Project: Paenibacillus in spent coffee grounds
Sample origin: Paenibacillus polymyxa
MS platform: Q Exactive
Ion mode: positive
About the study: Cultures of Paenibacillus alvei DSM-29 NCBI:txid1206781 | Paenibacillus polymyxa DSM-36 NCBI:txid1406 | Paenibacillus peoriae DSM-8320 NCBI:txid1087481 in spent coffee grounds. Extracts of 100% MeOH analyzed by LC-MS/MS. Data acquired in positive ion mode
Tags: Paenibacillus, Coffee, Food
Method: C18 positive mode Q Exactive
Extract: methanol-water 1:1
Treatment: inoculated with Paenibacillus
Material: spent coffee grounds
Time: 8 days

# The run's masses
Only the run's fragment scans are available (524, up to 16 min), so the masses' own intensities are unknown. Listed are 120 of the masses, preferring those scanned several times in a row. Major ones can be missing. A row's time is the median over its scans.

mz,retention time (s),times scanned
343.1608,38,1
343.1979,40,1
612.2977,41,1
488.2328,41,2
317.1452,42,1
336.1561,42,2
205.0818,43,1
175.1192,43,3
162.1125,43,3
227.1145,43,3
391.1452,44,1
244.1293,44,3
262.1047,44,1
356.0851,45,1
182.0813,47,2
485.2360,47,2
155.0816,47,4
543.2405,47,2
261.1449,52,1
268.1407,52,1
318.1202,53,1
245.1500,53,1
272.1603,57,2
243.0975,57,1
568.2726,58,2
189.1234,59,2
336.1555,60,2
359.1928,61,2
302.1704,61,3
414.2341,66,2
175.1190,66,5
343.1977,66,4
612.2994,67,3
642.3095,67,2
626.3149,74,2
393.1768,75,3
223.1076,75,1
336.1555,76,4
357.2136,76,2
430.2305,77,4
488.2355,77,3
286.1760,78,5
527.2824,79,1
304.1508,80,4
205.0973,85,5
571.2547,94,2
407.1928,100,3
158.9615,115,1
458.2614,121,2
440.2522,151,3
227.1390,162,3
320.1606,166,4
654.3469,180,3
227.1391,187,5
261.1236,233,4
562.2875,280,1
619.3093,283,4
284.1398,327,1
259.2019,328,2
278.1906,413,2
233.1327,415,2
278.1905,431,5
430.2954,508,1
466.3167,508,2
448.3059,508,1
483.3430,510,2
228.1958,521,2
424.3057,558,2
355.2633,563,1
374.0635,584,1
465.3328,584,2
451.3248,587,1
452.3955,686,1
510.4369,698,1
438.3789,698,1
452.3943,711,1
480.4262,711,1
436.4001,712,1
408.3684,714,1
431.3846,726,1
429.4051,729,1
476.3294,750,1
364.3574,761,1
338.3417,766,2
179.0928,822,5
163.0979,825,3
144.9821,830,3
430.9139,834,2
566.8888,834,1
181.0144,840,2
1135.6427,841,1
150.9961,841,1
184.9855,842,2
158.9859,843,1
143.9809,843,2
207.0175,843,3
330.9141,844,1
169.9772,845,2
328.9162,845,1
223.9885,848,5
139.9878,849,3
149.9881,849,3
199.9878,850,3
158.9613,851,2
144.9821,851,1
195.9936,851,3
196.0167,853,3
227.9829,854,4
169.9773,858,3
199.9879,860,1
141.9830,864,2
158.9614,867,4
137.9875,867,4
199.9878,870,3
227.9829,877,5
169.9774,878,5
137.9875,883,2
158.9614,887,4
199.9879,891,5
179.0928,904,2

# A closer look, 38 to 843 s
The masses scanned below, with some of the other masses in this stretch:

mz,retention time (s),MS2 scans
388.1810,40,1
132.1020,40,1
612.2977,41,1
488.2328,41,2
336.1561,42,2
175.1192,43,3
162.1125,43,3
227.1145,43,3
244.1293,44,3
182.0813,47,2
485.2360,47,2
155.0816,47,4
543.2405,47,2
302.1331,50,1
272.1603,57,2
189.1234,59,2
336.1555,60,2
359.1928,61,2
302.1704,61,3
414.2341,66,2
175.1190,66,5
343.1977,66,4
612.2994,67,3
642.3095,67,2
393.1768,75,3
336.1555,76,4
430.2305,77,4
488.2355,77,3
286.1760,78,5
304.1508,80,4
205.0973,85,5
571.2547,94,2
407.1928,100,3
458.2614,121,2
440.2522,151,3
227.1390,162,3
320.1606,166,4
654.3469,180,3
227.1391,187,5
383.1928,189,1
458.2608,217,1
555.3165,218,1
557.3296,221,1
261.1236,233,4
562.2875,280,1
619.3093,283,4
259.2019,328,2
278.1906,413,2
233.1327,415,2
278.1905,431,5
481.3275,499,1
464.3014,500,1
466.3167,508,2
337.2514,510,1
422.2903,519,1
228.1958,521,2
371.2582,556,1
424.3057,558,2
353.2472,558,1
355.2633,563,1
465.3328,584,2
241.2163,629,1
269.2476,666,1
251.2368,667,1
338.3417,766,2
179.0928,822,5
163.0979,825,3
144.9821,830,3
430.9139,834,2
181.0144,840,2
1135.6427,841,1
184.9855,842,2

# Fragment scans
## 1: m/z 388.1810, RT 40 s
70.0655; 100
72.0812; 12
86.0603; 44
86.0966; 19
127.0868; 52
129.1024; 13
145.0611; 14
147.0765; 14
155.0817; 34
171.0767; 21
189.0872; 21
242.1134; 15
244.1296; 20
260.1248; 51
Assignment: Ion C15H26N5O7+, likely [M+H]+ of C15H25N5O7; structure open. Class: Polypeptides.
Peaks:
  m/z 70.0655 C4H8N+
  m/z 72.0812 C4H10N+
  m/z 86.0603 C4H8NO+
  m/z 86.0966 C5H12N+
  m/z 127.0868 C6H11N2O+
  m/z 129.1024 C6H13N2O+
  m/z 145.0611 C5H9N2O3+
  m/z 147.0765 C5H11N2O3+
  m/z 155.0817 C7H11N2O2+
  m/z 171.0767 C7H11N2O3+
  m/z 189.0872 C7H13N2O4+
  m/z 242.1134 C10H16N3O4+
  m/z 244.1296 C10H18N3O4+
  m/z 260.1248 C10H18N3O5+

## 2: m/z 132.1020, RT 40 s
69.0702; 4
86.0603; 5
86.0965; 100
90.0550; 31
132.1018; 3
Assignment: Tentatively Leucine, CC(C)CC(N)C(=O)O or a related isomer (C6H13NO2, [M+H]+).
Peaks:
  m/z 69.0702 C5H9+ loss of CH5NO2
  m/z 86.0603 C4H8NO+ loss of C2H6O
  m/z 86.0965 C5H12N+ loss of CH2O2
  m/z 90.0550 C3H8NO2+ loss of C3H6
  m/z 132.1018 C6H14NO2+ precursor

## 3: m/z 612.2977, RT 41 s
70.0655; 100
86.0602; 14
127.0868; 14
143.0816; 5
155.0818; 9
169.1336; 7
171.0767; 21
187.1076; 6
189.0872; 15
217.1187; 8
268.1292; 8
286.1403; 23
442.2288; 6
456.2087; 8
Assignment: Ion formula probably C26H42N7O10+. A better scan would help confirm this.
Peaks:
  m/z 70.0655 C4H8N+
  m/z 86.0602 C4H8NO+
  m/z 127.0868 C6H11N2O+
  m/z 143.0816 C6H11N2O2+
  m/z 155.0818 C7H11N2O2+
  m/z 169.1336 C9H17N2O+
  m/z 171.0767 C7H11N2O3+
  m/z 187.1076 C8H15N2O3+
  m/z 189.0872 C7H13N2O4+
  m/z 217.1187 C9H17N2O4+
  m/z 268.1292 C12H18N3O4+
  m/z 286.1403 C12H20N3O5+
  m/z 442.2288 C19H32N5O7+
  m/z 456.2087 C19H30N5O8+

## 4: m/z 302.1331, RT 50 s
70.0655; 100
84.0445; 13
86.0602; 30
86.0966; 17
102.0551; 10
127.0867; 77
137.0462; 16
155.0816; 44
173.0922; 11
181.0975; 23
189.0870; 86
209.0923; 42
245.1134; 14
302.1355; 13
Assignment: By mass alone: 173.0922 C7H13N2O3+, 155.0816 C7H11N2O2+, 137.0462 C5H5N4O+, 127.0867 C6H11N2O+, 102.0551 C4H8NO2+, 86.0966 C5H12N+, 86.0602 C4H8NO+, 84.0445 C4H6NO+, 70.0655 C4H8N+. Often a marker: 86.0966 (leucine or isoleucine immonium), 70.0655 (proline immonium); isomers are possible.

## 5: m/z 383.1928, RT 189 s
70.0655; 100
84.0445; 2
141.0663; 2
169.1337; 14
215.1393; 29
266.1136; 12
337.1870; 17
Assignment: Ion C17H27N4O6+, likely [M+H]+ of C17H26N4O6; structure open.
Peaks:
  m/z 70.0655 C4H8N+
  m/z 169.1337 C9H17N2O+
  m/z 215.1393 C10H19N2O3+
  m/z 266.1136 C12H16N3O4+
  m/z 337.1870 C16H25N4O4+ loss of CH2O2
Ranked candidates for C17H26N4O6 [M+H]+:
  0.20 CC(C)C(NC(=O)C1CCCN1C(=O)CNC(=O)C1CCC(=O)N1)C(=O)O (in silico)
  0.80 something else

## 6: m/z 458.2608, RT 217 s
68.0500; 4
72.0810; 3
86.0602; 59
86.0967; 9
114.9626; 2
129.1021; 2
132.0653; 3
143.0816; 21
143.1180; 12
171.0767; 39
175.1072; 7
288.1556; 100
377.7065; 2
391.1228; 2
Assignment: Ion C20H36N5O7+, likely [M+H]+ of C20H35N5O7; structure open. Class: Carboxylic acids and derivatives.
Peaks:
  m/z 86.0602 C4H8NO+
  m/z 86.0967 C5H12N+
  m/z 143.0816 C6H11N2O2+
  m/z 143.1180 C7H15N2O+
  m/z 171.0767 C7H11N2O3+
  m/z 175.1072 C7H15N2O3+
  m/z 288.1556 C12H22N3O5+

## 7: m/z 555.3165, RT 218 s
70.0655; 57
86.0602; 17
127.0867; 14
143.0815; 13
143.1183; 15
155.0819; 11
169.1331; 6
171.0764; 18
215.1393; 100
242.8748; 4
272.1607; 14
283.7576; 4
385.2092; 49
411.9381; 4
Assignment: Ion C25H43N6O8+, likely [M+H]+ of C25H42N6O8; structure open.
Peaks:
  m/z 70.0655 C4H8N+
  m/z 86.0602 C4H8NO+
  m/z 127.0867 C6H11N2O+
  m/z 143.0815 C6H11N2O2+
  m/z 143.1183 C7H15N2O+
  m/z 155.0819 C7H11N2O2+
  m/z 169.1331 C9H17N2O+
  m/z 171.0764 C7H11N2O3+
  m/z 215.1393 C10H19N2O3+
  m/z 272.1607 C12H22N3O4+
  m/z 385.2092 C17H29N4O6+

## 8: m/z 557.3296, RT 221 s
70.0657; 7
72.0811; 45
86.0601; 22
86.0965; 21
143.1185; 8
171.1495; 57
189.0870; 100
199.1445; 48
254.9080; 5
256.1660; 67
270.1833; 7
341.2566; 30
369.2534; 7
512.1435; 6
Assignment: Ion C25H45N6O8+, likely [M+H]+ of C25H44N6O8; structure open.
Peaks:
  m/z 70.0657 C4H8N+
  m/z 72.0811 C4H10N+
  m/z 86.0601 C4H8NO+
  m/z 86.0965 C5H12N+
  m/z 143.1185 C7H15N2O+
  m/z 171.1495 C9H19N2O+
  m/z 189.0870 C7H13N2O4+
  m/z 199.1445 C10H19N2O2+
  m/z 256.1660 C12H22N3O3+
  m/z 369.2534 C23H33N2O2+

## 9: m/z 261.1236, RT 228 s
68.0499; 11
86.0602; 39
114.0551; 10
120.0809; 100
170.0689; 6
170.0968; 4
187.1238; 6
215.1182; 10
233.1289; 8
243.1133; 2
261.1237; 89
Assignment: Level 3: C14H16N2O3 | [M+H]+ | cyclo(-L-Phe-D-6-Hyp) or isomer | O=C1C(Cc2ccccc2)NC(=O)C2(O)CCCN12 Could also be cyclo(Phe-4-Hyp) (O=C1NC(Cc2ccccc2)C(=O)N2CC(O)CC12).
Peaks:
  m/z 68.0499 C4H6N+
  m/z 86.0602 C4H8NO+
  m/z 114.0551 C5H8NO2+
  m/z 120.0809 C8H10N+
  m/z 170.0968 C12H12N+ loss of C2H5NO3
  m/z 187.1238 C12H15N2+ loss of C2H2O3
  m/z 215.1182 C13H15N2O+ loss of CH2O2
  m/z 261.1237 C14H17N2O3+ precursor

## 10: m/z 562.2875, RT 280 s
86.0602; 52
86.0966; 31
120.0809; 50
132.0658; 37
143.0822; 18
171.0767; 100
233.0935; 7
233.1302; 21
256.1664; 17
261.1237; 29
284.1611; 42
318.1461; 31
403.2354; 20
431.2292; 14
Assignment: Ion C27H40N5O8+, likely [M+H]+ of C27H39N5O8; structure open. Class: Carboxylic acids and derivatives.
Peaks:
  m/z 86.0602 C4H8NO+
  m/z 86.0966 C5H12N+
  m/z 120.0809 C8H10N+
  m/z 132.0658 C5H10NO3+
  m/z 143.0822 C6H11N2O2+
  m/z 171.0767 C7H11N2O3+
  m/z 256.1664 C12H22N3O3+
  m/z 261.1237 C14H17N2O3+
  m/z 284.1611 C13H22N3O4+
  m/z 431.2292 C22H31N4O5+

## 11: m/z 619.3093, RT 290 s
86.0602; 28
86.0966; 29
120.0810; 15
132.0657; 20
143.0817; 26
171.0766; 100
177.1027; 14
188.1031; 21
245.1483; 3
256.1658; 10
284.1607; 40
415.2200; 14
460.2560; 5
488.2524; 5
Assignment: Ion C29H43N6O9+, likely [M+H]+ of C29H42N6O9; structure open.
Peaks:
  m/z 86.0602 C4H8NO+
  m/z 86.0966 C5H12N+
  m/z 120.0810 C8H10N+
  m/z 132.0657 C5H10NO3+
  m/z 143.0817 C6H11N2O2+
  m/z 171.0766 C7H11N2O3+
  m/z 177.1027 C10H13N2O+
  m/z 188.1031 C7H14N3O3+
  m/z 256.1658 C12H22N3O3+
  m/z 284.1607 C13H22N3O4+
  m/z 415.2200 C18H31N4O7+
Ranked candidates for C29H42N6O9 [M+H]+:
  0.12 CC(C)CC(NC(=O)CNC(=O)C1CC(O)CN1C(=O)C(Cc1ccccc1)NC(=O)CN)C(=O)N1CC(O)CC1C(=O)O (in silico)
  0.03 CCC(C)C(NC(=O)CNC(=O)C1CC(O)CN1C(=O)C(Cc1ccccc1)NC(=O)CN)C(=O)N1CC(O)CC1C(=O)O (in silico)
  0.85 something else

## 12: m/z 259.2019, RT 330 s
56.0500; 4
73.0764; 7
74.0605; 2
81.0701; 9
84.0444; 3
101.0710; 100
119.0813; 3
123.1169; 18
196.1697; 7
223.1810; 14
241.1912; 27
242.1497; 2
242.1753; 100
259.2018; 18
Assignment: Ion C13H27N2O3+, likely [M+H]+ of C13H26N2O3; structure open.
Peaks:
  m/z 73.0764 C3H9N2+
  m/z 81.0701 C6H9+
  m/z 101.0710 C4H9N2O+
  m/z 123.1169 C9H15+
  m/z 196.1697 C12H22NO+ loss of CH5NO2
  m/z 223.1810 C13H23N2O+ loss of 2 H2O
  m/z 241.1912 C13H25N2O2+ loss of H2O
  m/z 242.1753 C13H24NO3+ loss of NH3
  m/z 259.2018 C13H27N2O3+ precursor
Ranked candidates for C13H26N2O3 [M+H]+:
  0.13 CC(C)CCCCCC(=O)NC(CCN)C(=O)O (in silico)
  0.05 4-amino-2-[[(6S)-6-methyloctanoyl]amino]butanoic acid, CCC(C)CCCCC(=O)NC(CCN)C(=O)O
  0.03 4-amino-2-(nonanoylamino)butanoic acid, CCCCCCCCC(=O)NC(CCN)C(=O)O (in silico)
  0.79 something else

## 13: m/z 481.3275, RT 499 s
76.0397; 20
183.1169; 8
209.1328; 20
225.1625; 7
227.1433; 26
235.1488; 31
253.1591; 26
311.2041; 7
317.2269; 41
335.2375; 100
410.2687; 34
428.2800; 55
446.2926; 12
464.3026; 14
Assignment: Tentatively 7-oxo-glycodeoxycholate, CC(CCC(=O)NCC(=O)O)C1CCC2C3C(=O)CC4CC(O)CCC4(C)C3CC(O)C12C or a related isomer (C26H41NO6, [M+NH4]+). Class: Steroids and steroid derivatives.
Peaks:
  m/z 76.0397 C2H6NO2+
  m/z 183.1169 C14H15+
  m/z 209.1328 C16H17+
  m/z 227.1433 C16H19O+
  m/z 235.1488 C18H19+
  m/z 253.1591 C18H21O+
  m/z 317.2269 C24H29+
  m/z 335.2375 C24H31O+
  m/z 410.2687 C26H36NO3+
  m/z 428.2800 C26H38NO4+ loss of 2 H2O + NH3
  m/z 464.3026 C26H42NO6+ loss of NH3
Ranked candidates for C26H41NO6 [M+NH4]+:
  0.35 7-oxo-glycodeoxycholate, CC(CCC(=O)NCC(=O)O)C1CCC2C3C(=O)CC4CC(O)CCC4(C)C3CC(O)C12C
  0.65 something else

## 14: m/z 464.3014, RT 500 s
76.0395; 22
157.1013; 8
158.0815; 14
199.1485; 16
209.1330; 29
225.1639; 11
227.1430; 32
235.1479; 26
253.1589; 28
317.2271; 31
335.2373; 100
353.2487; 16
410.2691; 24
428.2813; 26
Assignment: Appears at about the same time as scan 13, and together they fit one molecule, C26H41NO6, as [M+NH4]+ there and [M+H]+ here. Tentatively 7-oxo-glycodeoxycholate, CC(CCC(=O)NCC(=O)O)C1CCC2C3C(=O)CC4CC(O)CCC4(C)C3CC(O)C12C or a related isomer (C26H41NO6, [M+H]+). Class: Steroids and steroid derivatives.
Peaks:
  m/z 76.0395 C2H6NO2+
  m/z 157.1013 C12H13+
  m/z 158.0815 C7H12NO3+
  m/z 199.1485 C15H19+
  m/z 209.1330 C16H17+
  m/z 225.1639 C17H21+
  m/z 227.1430 C16H19O+
  m/z 235.1479 C18H19+
  m/z 253.1589 C18H21O+
  m/z 317.2271 C24H29+
  m/z 335.2373 C24H31O+
  m/z 353.2487 C24H33O2+
  m/z 410.2691 C26H36NO3+ loss of 3 H2O
  m/z 428.2813 C26H38NO4+ loss of 2 H2O
Ranked candidates for C26H41NO6 [M+H]+:
  0.30 7-oxo-glycodeoxycholate, CC(CCC(=O)NCC(=O)O)C1CCC2C3C(=O)CC4CC(O)CCC4(C)C3CC(O)C12C
  0.70 something else

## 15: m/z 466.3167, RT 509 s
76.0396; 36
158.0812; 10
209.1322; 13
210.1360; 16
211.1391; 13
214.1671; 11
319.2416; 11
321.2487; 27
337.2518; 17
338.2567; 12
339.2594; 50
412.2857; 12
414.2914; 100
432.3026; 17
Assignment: Composition C26H44NO6+; not identified further.

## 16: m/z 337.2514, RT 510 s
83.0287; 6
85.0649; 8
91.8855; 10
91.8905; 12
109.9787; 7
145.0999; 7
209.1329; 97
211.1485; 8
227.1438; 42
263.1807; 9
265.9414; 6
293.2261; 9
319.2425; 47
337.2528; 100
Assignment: Ion formula probably C24H33O+. Possibly formed in the source.
Peaks:
  m/z 85.0649 C5H9O+
  m/z 209.1329 C16H17+
  m/z 211.1485 C16H19+
  m/z 227.1438 C16H19O+
  m/z 263.1807 C20H23+ loss of C4H10O
  m/z 293.2261 C22H29+ loss of C2H4O
  m/z 319.2425 C24H31+ loss of H2O
  m/z 337.2528 C24H33O+ precursor

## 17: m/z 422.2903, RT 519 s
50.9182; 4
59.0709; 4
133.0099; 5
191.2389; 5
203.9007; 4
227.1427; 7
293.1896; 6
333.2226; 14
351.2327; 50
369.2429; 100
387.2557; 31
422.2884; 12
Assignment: Composition C24H40NO5+; not identified further.
Peaks:
  m/z 227.1427 C16H19O+
  m/z 293.1896 C21H25O+
  m/z 333.2226 C24H29O+
  m/z 351.2327 C24H31O2+
  m/z 369.2429 C24H33O3+ loss of 2 H2O + NH3
  m/z 422.2884 C24H40NO5+ precursor
Ranked candidates for C24H36O5 [M+NH4]+:
  0.13 6,7-diketolithocholic acid, CC(CCC(=O)O)C1CCC2C3C(=O)C(=O)C4CC(O)CCC4(C)C3CCC12C
  0.11 3a-7,12-diketo-cholanic-acid, CC(CCC(=O)O)C1CCC2C3C(=O)CC4CC(O)CCC4(C)C3CC(=O)C12C
  0.76 something else

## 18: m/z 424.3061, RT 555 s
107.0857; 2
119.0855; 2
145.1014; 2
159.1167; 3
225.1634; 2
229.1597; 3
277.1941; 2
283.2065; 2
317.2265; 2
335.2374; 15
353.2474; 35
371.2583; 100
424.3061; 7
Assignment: Composition C24H42NO5+; not identified further.
Peaks:
  m/z 335.2374 C24H31O+
  m/z 353.2474 C24H33O2+
  m/z 371.2583 C24H35O3+ loss of 2 H2O + NH3
  m/z 424.3061 C24H42NO5+ precursor

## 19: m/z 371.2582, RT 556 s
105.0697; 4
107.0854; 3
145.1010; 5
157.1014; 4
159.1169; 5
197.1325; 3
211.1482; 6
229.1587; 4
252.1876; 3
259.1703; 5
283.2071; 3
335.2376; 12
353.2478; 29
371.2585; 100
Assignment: Composition C24H35O3+; not identified further.
Peaks:
  m/z 105.0697 C8H9+
  m/z 107.0854 C8H11+
  m/z 145.1010 C11H13+
  m/z 157.1014 C12H13+
  m/z 159.1169 C12H15+
  m/z 197.1325 C15H17+
  m/z 211.1482 C16H19+
  m/z 229.1587 C16H21O+
  m/z 252.1876 C19H24+•
  m/z 259.1703 C17H23O2+
  m/z 335.2376 C24H31O+ loss of 2 H2O
  m/z 353.2478 C24H33O2+ loss of H2O
  m/z 371.2585 C24H35O3+ precursor

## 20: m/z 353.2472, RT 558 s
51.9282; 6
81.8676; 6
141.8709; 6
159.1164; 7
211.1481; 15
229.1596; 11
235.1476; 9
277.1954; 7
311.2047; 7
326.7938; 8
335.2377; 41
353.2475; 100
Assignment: Composition C24H33O2+; not identified further. Possibly formed in the source.
Peaks:
  m/z 159.1164 C12H15+
  m/z 211.1481 C16H19+
  m/z 229.1596 C16H21O+
  m/z 235.1476 C18H19+
  m/z 277.1954 C21H25+ loss of C3H8O2
  m/z 335.2377 C24H31O+ loss of H2O
  m/z 353.2475 C24H33O2+ precursor

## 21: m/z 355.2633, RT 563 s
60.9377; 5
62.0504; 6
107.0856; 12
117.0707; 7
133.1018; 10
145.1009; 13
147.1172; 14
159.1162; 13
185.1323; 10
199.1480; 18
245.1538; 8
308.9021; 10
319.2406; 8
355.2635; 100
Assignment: Composition C24H35O2+; not identified further. Class: Steroids and steroid derivatives.
Peaks:
  m/z 107.0856 C8H11+
  m/z 117.0707 C9H9+
  m/z 133.1018 C10H13+
  m/z 145.1009 C11H13+
  m/z 147.1172 C11H15+
  m/z 159.1162 C12H15+
  m/z 185.1323 C14H17+
  m/z 199.1480 C15H19+
  m/z 245.1538 C16H21O2+
  m/z 355.2635 C24H35O2+ precursor
Ranked candidates for C24H38O4 [M+H-2H2O]+:
  0.18 Apocholic acid, CC(CCC(=O)O)C1CCC2=C3CCC4CC(O)CCC4(C)C3CC(O)C21C
  0.08 7alpha,12alpha-Dihydroxy-5beta-chol-2-en-24-oic Acid, CC(CCC(=O)O)C1CCC2C3C(O)CC4CC=CCC4(C)C3CC(O)C12C
  0.05 3a,7k-chenodeoxy-cholic-acid, CC(CCC(=O)O)C1CCC2C3C(=O)CC4CC(O)CCC4(C)C3CCC12C
  0.69 something else

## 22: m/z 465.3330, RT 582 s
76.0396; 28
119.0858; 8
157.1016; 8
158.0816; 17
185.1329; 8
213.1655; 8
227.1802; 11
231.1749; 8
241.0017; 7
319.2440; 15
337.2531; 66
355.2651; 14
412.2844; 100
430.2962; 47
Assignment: Ion C26H45N2O5+, likely [M+NH4]+ of C26H41NO5; structure open.
Peaks:
  m/z 76.0396 C2H6NO2+
  m/z 119.0858 C9H11+
  m/z 157.1016 C12H13+
  m/z 158.0816 C7H12NO3+
  m/z 185.1329 C14H17+
  m/z 227.1802 C17H23+
  m/z 231.1749 C16H23O+
  m/z 337.2531 C24H33O+
  m/z 412.2844 C26H38NO3+ loss of 2 H2O + NH3
  m/z 430.2962 C26H40NO4+ loss of H2O + NH3
Ranked candidates for C26H41NO5 [M+NH4]+:
  0.12 CC(CCC(=O)NCC(=O)O)C1CCC2C3CCC4CC(=O)CCC4(C)C3CC(O)C12C (in silico)
  0.88 something else

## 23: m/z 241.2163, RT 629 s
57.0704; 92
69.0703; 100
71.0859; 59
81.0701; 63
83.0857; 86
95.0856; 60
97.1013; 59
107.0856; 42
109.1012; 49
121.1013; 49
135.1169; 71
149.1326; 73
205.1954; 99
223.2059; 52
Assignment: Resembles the [M+H-H2O]+ spectrum of 16-hydroxypalmitic acid (O=C(O)CCCCCCCCCCCCCCCO, m/z 255.2319); the precursor differs by -CH2. Ion formula C15H29O2+.
Peaks:
  m/z 57.0704 C4H9+
  m/z 69.0703 C5H9+
  m/z 71.0859 C5H11+
  m/z 81.0701 C6H9+
  m/z 83.0857 C6H11+
  m/z 95.0856 C7H11+
  m/z 97.1013 C7H13+
  m/z 107.0856 C8H11+
  m/z 109.1012 C8H13+
  m/z 121.1013 C9H13+
  m/z 205.1954 C15H25+ loss of 2 H2O
  m/z 223.2059 C15H27O+ loss of H2O

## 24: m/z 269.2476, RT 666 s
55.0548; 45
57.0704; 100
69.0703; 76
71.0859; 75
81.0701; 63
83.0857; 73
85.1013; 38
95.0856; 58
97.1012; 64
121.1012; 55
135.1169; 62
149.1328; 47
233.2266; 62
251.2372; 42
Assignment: Composition C17H33O2+; not identified further. Class: Fatty Acyls.
Peaks:
  m/z 55.0548 C4H7+
  m/z 57.0704 C4H9+
  m/z 69.0703 C5H9+
  m/z 71.0859 C5H11+
  m/z 81.0701 C6H9+
  m/z 83.0857 C6H11+
  m/z 85.1013 C6H13+
  m/z 95.0856 C7H11+
  m/z 97.1012 C7H13+
  m/z 121.1012 C9H13+
  m/z 135.1169 C10H15+
  m/z 233.2266 C17H29+ loss of 2 H2O
  m/z 251.2372 C17H31O+ loss of H2O
Ranked candidates for C17H34O3 [M+H-H2O]+:
  0.07 methyl 7-hydroxyhexadecanoate, CCCCCCCCCC(O)CCCCCC(=O)OC
  0.07 methyl 10-hydroxyhexadecanoate, CCCCCCC(O)CCCCCCCCC(=O)OC
  0.06 methyl 8-hydroxyhexadecanoate, CCCCCCCCC(O)CCCCCCC(=O)OC
  0.05 methyl 6-hydroxyhexadecanoate, CCCCCCCCCCC(O)CCCCC(=O)OC
  0.03 methyl 9-hydroxyhexadecanoate, CCCCCCCC(O)CCCCCCCC(=O)OC
  0.72 something else

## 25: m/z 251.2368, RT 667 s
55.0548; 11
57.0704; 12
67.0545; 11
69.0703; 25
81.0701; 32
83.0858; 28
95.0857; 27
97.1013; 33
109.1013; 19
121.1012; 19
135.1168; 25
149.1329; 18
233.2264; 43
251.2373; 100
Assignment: Composition C17H31O+; not identified further.
Peaks:
  m/z 55.0548 C4H7+
  m/z 57.0704 C4H9+
  m/z 67.0545 C5H7+
  m/z 69.0703 C5H9+
  m/z 81.0701 C6H9+
  m/z 83.0858 C6H11+
  m/z 95.0857 C7H11+
  m/z 97.1013 C7H13+
  m/z 109.1013 C8H13+
  m/z 121.1012 C9H13+
  m/z 135.1168 C10H15+
  m/z 149.1329 C11H17+
  m/z 233.2264 C17H29+ loss of H2O
  m/z 251.2373 C17H31O+ precursor

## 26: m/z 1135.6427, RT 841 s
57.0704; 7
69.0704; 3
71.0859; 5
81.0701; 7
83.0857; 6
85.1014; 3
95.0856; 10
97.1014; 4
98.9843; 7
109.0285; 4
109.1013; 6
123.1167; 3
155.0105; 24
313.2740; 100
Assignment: By mass alone: 109.1013 C8H13+, 95.0856 C7H11+, 83.0857 C6H11+, 81.0701 C6H9+, 57.0704 C4H9+.

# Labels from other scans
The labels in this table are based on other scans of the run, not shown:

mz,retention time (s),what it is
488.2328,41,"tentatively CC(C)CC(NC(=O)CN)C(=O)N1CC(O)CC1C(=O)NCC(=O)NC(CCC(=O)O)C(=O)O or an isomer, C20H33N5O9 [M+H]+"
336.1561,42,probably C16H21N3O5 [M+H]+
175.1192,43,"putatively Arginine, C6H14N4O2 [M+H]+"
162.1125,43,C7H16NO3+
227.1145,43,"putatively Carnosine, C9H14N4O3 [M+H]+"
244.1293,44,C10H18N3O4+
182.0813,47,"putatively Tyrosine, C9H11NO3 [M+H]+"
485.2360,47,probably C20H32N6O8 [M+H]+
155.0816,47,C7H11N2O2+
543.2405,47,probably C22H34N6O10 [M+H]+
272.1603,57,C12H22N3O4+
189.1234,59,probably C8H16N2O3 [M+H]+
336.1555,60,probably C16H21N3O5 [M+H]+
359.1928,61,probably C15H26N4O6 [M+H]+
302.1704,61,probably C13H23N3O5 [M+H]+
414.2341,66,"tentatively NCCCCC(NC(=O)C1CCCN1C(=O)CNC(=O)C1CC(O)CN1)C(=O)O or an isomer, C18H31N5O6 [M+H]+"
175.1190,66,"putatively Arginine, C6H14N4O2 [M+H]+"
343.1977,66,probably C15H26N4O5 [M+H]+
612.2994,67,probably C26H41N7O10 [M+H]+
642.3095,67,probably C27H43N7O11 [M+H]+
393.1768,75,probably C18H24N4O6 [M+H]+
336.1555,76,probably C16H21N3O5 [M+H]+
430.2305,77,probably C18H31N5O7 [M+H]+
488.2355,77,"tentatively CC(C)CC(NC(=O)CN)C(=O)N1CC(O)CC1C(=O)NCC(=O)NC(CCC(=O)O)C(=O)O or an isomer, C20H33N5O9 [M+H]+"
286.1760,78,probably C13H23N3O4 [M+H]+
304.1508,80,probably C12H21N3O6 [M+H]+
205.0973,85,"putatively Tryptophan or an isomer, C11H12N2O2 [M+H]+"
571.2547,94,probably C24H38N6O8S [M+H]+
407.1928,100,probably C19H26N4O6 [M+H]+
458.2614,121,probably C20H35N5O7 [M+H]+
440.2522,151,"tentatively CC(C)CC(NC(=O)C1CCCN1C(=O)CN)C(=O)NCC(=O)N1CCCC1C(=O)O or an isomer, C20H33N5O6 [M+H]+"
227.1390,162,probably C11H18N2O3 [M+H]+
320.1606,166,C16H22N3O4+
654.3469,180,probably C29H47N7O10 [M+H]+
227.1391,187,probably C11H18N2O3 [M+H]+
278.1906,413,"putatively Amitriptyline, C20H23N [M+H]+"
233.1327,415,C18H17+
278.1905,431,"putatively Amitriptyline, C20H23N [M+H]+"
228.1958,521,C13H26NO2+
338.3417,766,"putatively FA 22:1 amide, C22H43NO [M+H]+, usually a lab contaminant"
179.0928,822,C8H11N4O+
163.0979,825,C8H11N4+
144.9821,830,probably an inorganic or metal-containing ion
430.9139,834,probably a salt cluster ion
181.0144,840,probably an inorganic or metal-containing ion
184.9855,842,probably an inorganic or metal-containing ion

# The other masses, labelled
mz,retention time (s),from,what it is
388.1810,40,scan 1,probably C15H25N5O7 [M+H]+
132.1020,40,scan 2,"tentatively Leucine or an isomer, C6H13NO2 [M+H]+"
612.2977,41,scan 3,tentatively C26H42N7O10+
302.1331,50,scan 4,unknown
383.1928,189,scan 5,probably C17H26N4O6 [M+H]+
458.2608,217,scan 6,probably C20H35N5O7 [M+H]+
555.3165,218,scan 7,probably C25H42N6O8 [M+H]+
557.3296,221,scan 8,probably C25H44N6O8 [M+H]+
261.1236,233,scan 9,"tentatively cyclo(-L-Phe-D-6-Hyp) or an isomer, C14H16N2O3 [M+H]+"
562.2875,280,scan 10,probably C27H39N5O8 [M+H]+
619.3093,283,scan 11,probably C29H42N6O9 [M+H]+
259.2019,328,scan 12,probably C13H26N2O3 [M+H]+
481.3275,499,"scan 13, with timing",probably [M+NH4]+ of the molecule that gives 464.3014 (tentatively 7-oxo-glycodeoxycholate or an isomer)
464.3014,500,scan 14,"tentatively 7-oxo-glycodeoxycholate or an isomer, C26H41NO6 [M+H]+"
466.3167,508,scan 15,probably C26H44NO6+
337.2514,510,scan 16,tentatively C24H33O+
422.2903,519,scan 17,C24H40NO5+
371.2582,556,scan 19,C24H35O3+
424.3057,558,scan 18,C24H42NO5+
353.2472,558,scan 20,C24H33O2+
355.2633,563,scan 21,C24H35O2+
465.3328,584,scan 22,probably C26H41NO5 [M+NH4]+
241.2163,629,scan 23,C15H29O2+
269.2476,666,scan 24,C17H33O2+
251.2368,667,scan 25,C17H31O+
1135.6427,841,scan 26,unknown

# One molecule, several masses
- At 500 s, 2 masses probably come from one molecule, tentatively 7-oxo-glycodeoxycholate or an isomer (C26H41NO6): 464.3014 [M+H]+ and 481.3275 [M+NH4]+.